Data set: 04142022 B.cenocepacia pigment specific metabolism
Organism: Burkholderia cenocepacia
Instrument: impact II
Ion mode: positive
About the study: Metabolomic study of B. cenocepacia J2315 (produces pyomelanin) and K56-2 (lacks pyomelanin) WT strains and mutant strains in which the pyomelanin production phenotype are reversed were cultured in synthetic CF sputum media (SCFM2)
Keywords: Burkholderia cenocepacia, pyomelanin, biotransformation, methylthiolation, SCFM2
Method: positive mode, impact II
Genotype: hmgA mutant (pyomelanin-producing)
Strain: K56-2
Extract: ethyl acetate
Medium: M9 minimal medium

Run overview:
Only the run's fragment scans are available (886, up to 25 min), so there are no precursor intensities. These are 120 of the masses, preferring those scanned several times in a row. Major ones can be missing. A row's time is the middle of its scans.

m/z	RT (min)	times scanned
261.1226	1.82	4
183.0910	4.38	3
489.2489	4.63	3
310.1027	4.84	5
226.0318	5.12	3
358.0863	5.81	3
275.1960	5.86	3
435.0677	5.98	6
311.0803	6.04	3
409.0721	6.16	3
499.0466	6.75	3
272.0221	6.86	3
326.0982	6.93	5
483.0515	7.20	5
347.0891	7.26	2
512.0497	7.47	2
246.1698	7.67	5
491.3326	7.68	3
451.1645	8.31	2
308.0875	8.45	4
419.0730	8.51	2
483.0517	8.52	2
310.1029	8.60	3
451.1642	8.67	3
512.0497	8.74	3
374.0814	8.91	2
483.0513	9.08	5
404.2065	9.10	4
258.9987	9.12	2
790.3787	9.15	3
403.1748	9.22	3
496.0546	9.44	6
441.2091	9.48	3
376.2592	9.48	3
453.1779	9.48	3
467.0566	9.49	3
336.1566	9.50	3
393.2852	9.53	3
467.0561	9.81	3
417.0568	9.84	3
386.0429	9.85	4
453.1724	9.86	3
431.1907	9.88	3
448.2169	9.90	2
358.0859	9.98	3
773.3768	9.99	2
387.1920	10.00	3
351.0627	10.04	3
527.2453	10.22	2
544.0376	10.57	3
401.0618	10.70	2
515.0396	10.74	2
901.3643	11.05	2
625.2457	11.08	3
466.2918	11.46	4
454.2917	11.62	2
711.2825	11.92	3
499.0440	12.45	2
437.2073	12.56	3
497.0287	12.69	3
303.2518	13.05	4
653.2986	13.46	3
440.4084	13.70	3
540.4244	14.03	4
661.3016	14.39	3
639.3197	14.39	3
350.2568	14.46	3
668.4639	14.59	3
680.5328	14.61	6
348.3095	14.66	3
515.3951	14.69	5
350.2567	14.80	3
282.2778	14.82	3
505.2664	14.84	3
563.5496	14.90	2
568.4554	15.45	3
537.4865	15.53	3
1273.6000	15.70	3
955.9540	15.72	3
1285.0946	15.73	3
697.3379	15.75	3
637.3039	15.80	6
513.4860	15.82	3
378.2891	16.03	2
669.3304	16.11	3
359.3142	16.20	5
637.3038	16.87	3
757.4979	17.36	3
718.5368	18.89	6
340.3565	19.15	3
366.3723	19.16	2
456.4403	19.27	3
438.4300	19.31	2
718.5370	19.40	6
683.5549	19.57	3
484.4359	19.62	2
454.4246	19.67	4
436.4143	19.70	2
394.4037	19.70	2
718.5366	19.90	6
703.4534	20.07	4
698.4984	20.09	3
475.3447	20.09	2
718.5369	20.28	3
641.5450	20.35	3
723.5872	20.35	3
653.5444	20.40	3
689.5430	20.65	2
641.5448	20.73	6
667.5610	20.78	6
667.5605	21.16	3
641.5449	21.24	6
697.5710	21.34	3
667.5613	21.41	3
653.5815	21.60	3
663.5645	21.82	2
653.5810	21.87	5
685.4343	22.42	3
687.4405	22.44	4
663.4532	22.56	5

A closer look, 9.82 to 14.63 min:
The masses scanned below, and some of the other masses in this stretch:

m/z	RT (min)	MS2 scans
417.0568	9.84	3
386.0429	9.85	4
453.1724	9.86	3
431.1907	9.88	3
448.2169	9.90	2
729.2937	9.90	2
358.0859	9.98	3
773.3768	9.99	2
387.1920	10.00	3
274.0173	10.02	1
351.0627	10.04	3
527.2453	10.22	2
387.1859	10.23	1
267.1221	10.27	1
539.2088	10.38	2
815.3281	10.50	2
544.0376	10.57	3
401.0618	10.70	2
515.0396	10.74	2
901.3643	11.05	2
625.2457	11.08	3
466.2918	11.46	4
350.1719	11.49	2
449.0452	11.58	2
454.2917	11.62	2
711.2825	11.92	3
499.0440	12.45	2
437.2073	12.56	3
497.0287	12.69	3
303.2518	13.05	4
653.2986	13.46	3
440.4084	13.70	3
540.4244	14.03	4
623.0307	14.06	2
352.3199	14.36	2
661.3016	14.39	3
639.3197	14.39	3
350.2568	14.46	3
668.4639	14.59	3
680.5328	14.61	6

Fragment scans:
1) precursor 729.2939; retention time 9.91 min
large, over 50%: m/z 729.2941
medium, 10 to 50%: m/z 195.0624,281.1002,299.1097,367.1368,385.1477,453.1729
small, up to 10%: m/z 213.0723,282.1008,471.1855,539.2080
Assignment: C32H50NaO17+; most likely C32H50O17 as [M+Na]+. No structure assigned. Estimated probability 1.00. Class: Carboxylic acids and derivatives.
Fragment ions: m/z 195.0624 C8H12NaO4+; m/z 213.0723 C8H14NaO5+; m/z 281.1002 C14H17O6+; m/z 471.1855 C22H31O11+; m/z 729.2941 C32H50NaO17+ (precursor)
Candidates for C32H50O17 [M+Na]+, with the chance of each: 23% CC(O)CC(=O)OC(C)CC(=O)OC(C)CC(=O)OC(C)CC(=O)OC(C)CC(=O)OC(C)CC(=O)OC(C)CC(=O)OC(C)CC(=O)O (in silico); 77% none of these

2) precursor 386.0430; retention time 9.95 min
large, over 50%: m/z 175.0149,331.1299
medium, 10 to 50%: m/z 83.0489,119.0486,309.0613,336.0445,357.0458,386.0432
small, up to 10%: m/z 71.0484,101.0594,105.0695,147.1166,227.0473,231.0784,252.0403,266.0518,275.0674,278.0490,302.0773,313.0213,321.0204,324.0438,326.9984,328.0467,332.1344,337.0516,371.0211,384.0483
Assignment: Likely iron adduct ion: FeC18H18O6+. This scan alone may not settle the call. Estimated probability 0.73.

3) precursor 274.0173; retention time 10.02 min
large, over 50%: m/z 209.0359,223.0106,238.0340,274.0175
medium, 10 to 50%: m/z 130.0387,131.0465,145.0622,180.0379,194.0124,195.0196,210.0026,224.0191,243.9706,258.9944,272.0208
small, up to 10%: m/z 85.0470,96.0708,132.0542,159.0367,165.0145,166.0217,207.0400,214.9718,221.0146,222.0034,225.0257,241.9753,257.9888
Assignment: Unknown.

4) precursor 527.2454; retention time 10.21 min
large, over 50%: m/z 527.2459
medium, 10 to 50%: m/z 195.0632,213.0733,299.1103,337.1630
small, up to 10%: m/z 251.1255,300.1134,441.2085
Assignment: C24H40NaO11+; most likely C24H40O11 as [M+Na]+. No structure assigned. Estimated probability 0.81.
Fragment ions: m/z 213.0733 C8H14NaO5+; m/z 337.1630 C18H25O6+; m/z 527.2459 C24H40NaO11+ (precursor)

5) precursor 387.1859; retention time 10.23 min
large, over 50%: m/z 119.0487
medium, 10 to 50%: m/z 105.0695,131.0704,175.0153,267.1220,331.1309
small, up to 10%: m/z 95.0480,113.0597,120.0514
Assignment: Low-mass fragments fit 131.0704 C6H11O3+, 113.0597 C6H9O2+, 105.0695 C8H9+.

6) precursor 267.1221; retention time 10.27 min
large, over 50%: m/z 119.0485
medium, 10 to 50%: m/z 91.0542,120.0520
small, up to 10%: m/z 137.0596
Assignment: C14H19O5+; most likely C14H18O5 as [M+H]+. No structure assigned. Estimated probability 0.82.
Fragment ions: m/z 91.0542 C7H7+; m/z 119.0485 C8H7O+; m/z 137.0596 C8H9O2+

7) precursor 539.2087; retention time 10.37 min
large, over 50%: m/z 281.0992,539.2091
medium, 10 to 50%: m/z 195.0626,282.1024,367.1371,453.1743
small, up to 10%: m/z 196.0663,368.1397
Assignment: The ion is C24H36NaO12+. Estimated probability 1.00.
Fragment ions: m/z 195.0626 C8H12NaO4+; m/z 453.1743 C22H29O10+; m/z 539.2091 C24H36NaO12+ (precursor)

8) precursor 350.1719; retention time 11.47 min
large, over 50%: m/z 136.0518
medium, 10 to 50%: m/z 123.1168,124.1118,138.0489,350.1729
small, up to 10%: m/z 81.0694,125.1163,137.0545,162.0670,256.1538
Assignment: Low-mass fragments fit 124.1118 C8H14N+, 123.1168 C9H15+, 81.0694 C6H9+.

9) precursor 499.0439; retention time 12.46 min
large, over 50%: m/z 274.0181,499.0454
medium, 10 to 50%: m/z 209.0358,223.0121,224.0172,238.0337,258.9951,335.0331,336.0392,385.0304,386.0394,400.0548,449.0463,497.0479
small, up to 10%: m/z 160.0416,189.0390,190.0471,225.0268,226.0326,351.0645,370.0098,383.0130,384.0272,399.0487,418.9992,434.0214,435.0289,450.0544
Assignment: Neutral losses: CH2O2 + H2O to 435.0289.

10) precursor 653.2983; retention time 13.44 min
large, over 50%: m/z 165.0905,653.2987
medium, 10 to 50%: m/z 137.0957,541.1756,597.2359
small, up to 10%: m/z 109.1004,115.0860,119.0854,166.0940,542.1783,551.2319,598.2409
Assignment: Neutral losses: C4H8 to 597.2359. Low-mass fragments fit 137.0957 C9H13O+, 119.0854 C9H11+, 115.0860 C5H11N2O+, 109.1004 C8H13+.

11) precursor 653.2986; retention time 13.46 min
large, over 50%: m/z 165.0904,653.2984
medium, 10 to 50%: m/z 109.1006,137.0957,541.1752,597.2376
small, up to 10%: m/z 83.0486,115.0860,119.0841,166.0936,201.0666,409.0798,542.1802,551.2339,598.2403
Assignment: Neutral losses: C4H8 to 597.2376. Low-mass fragments fit 137.0957 C9H13O+, 119.0841 C9H11+, 115.0860 C5H11N2O+, 109.1006 C8H13+.

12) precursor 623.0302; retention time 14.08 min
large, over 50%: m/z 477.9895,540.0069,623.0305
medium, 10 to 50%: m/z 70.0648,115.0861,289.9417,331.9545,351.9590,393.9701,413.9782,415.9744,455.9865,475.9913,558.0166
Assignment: Low-mass fragments fit 115.0861 C5H11N2O+, 70.0648 C4H8N+.

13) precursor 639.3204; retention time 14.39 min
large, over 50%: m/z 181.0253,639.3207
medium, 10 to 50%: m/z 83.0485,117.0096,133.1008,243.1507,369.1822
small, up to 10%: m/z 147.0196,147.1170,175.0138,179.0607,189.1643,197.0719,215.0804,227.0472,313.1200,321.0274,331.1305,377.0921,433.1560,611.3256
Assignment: Low-mass fragments fit 147.1170 C11H15+, 133.1008 C10H13+.

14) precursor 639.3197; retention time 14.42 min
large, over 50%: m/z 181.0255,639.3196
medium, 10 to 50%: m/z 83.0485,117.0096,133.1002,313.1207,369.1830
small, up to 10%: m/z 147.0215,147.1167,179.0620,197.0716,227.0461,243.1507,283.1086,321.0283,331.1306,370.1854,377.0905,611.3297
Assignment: Low-mass fragments fit 147.1167 C11H15+, 133.1002 C10H13+.

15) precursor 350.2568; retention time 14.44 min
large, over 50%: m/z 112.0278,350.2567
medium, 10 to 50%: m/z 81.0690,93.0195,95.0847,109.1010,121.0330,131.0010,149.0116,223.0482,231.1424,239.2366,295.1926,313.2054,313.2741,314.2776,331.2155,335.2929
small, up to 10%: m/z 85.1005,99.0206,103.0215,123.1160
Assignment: Low-mass fragments fit 123.1160 C9H15+, 109.1010 C8H13+, 95.0847 C7H11+, 85.1005 C6H13+, 81.0690 C6H9+.

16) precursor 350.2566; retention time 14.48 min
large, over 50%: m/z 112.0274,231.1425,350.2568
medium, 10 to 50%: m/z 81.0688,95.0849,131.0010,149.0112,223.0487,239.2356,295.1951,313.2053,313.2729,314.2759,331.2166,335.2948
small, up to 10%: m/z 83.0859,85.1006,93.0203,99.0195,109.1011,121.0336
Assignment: Low-mass fragments fit 109.1011 C8H13+, 95.0849 C7H11+, 85.1006 C6H13+, 83.0859 C6H11+, 81.0688 C6H9+.

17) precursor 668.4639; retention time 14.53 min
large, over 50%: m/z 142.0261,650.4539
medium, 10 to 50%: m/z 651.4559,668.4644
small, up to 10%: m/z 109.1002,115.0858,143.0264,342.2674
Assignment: Neutral losses: H2O to 650.4539. Low-mass fragments fit 115.0858 C5H11N2O+, 109.1002 C8H13+.

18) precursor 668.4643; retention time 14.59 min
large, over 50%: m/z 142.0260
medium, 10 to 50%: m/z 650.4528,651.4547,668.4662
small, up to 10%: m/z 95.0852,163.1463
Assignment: Neutral losses: H2O to 650.4528. Low-mass fragments fit 95.0852 C7H11+.

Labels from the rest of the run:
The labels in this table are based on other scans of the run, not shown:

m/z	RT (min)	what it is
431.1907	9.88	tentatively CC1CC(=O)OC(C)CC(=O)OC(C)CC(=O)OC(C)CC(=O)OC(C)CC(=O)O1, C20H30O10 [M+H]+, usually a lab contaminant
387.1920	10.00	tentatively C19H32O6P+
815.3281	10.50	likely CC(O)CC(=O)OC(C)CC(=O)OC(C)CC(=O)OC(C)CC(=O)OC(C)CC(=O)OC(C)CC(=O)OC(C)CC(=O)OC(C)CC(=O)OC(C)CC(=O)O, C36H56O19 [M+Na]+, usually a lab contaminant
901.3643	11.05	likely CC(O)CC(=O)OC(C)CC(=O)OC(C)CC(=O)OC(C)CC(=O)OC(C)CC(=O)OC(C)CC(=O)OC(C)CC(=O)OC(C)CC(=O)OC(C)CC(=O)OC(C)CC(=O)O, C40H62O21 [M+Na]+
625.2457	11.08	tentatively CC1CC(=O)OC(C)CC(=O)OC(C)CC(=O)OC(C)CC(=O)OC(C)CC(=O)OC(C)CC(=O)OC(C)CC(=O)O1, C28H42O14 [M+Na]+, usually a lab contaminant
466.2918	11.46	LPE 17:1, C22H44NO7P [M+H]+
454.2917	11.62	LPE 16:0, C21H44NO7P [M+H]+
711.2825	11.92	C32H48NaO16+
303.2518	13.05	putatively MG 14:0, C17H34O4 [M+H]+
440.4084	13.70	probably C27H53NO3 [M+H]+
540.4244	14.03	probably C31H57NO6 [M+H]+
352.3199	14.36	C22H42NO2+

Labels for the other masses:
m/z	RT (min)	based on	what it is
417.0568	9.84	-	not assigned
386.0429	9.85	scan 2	probably an iron adduct ion
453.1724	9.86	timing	probably [M+Na]+ of the molecule that gives 431.1907 (C20H30O10), usually a lab contaminant
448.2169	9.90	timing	probably [M+NH4]+ of the molecule that gives 431.1907 (C20H30O10), usually a lab contaminant
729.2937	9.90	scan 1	probably C32H50O17 [M+Na]+
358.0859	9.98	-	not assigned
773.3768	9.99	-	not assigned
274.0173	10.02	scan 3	not assigned
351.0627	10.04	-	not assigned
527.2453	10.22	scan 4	probably C24H40O11 [M+Na]+
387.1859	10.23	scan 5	not assigned
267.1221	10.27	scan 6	probably C14H18O5 [M+H]+
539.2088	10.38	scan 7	C24H36NaO12+
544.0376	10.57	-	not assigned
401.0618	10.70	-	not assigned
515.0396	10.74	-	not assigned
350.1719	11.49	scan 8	not assigned
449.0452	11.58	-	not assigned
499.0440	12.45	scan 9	not assigned
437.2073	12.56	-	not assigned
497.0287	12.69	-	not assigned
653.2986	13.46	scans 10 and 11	not assigned
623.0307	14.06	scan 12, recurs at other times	not assigned (perhaps background, or a peak's tail)
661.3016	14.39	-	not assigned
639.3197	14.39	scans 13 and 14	not assigned
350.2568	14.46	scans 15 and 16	not assigned
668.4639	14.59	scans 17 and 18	not assigned
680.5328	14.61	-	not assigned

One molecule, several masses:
- At 9.88 min, 3 masses probably come from one molecule, tentatively CC1CC(=O)OC(C)CC(=O)OC(C)CC(=O)OC(C)CC(=O)OC(C)CC(=O)O1 (C20H30O10), usually a lab contaminant: 431.1907 [M+H]+, 453.1724 [M+Na]+ and 448.2169 [M+NH4]+.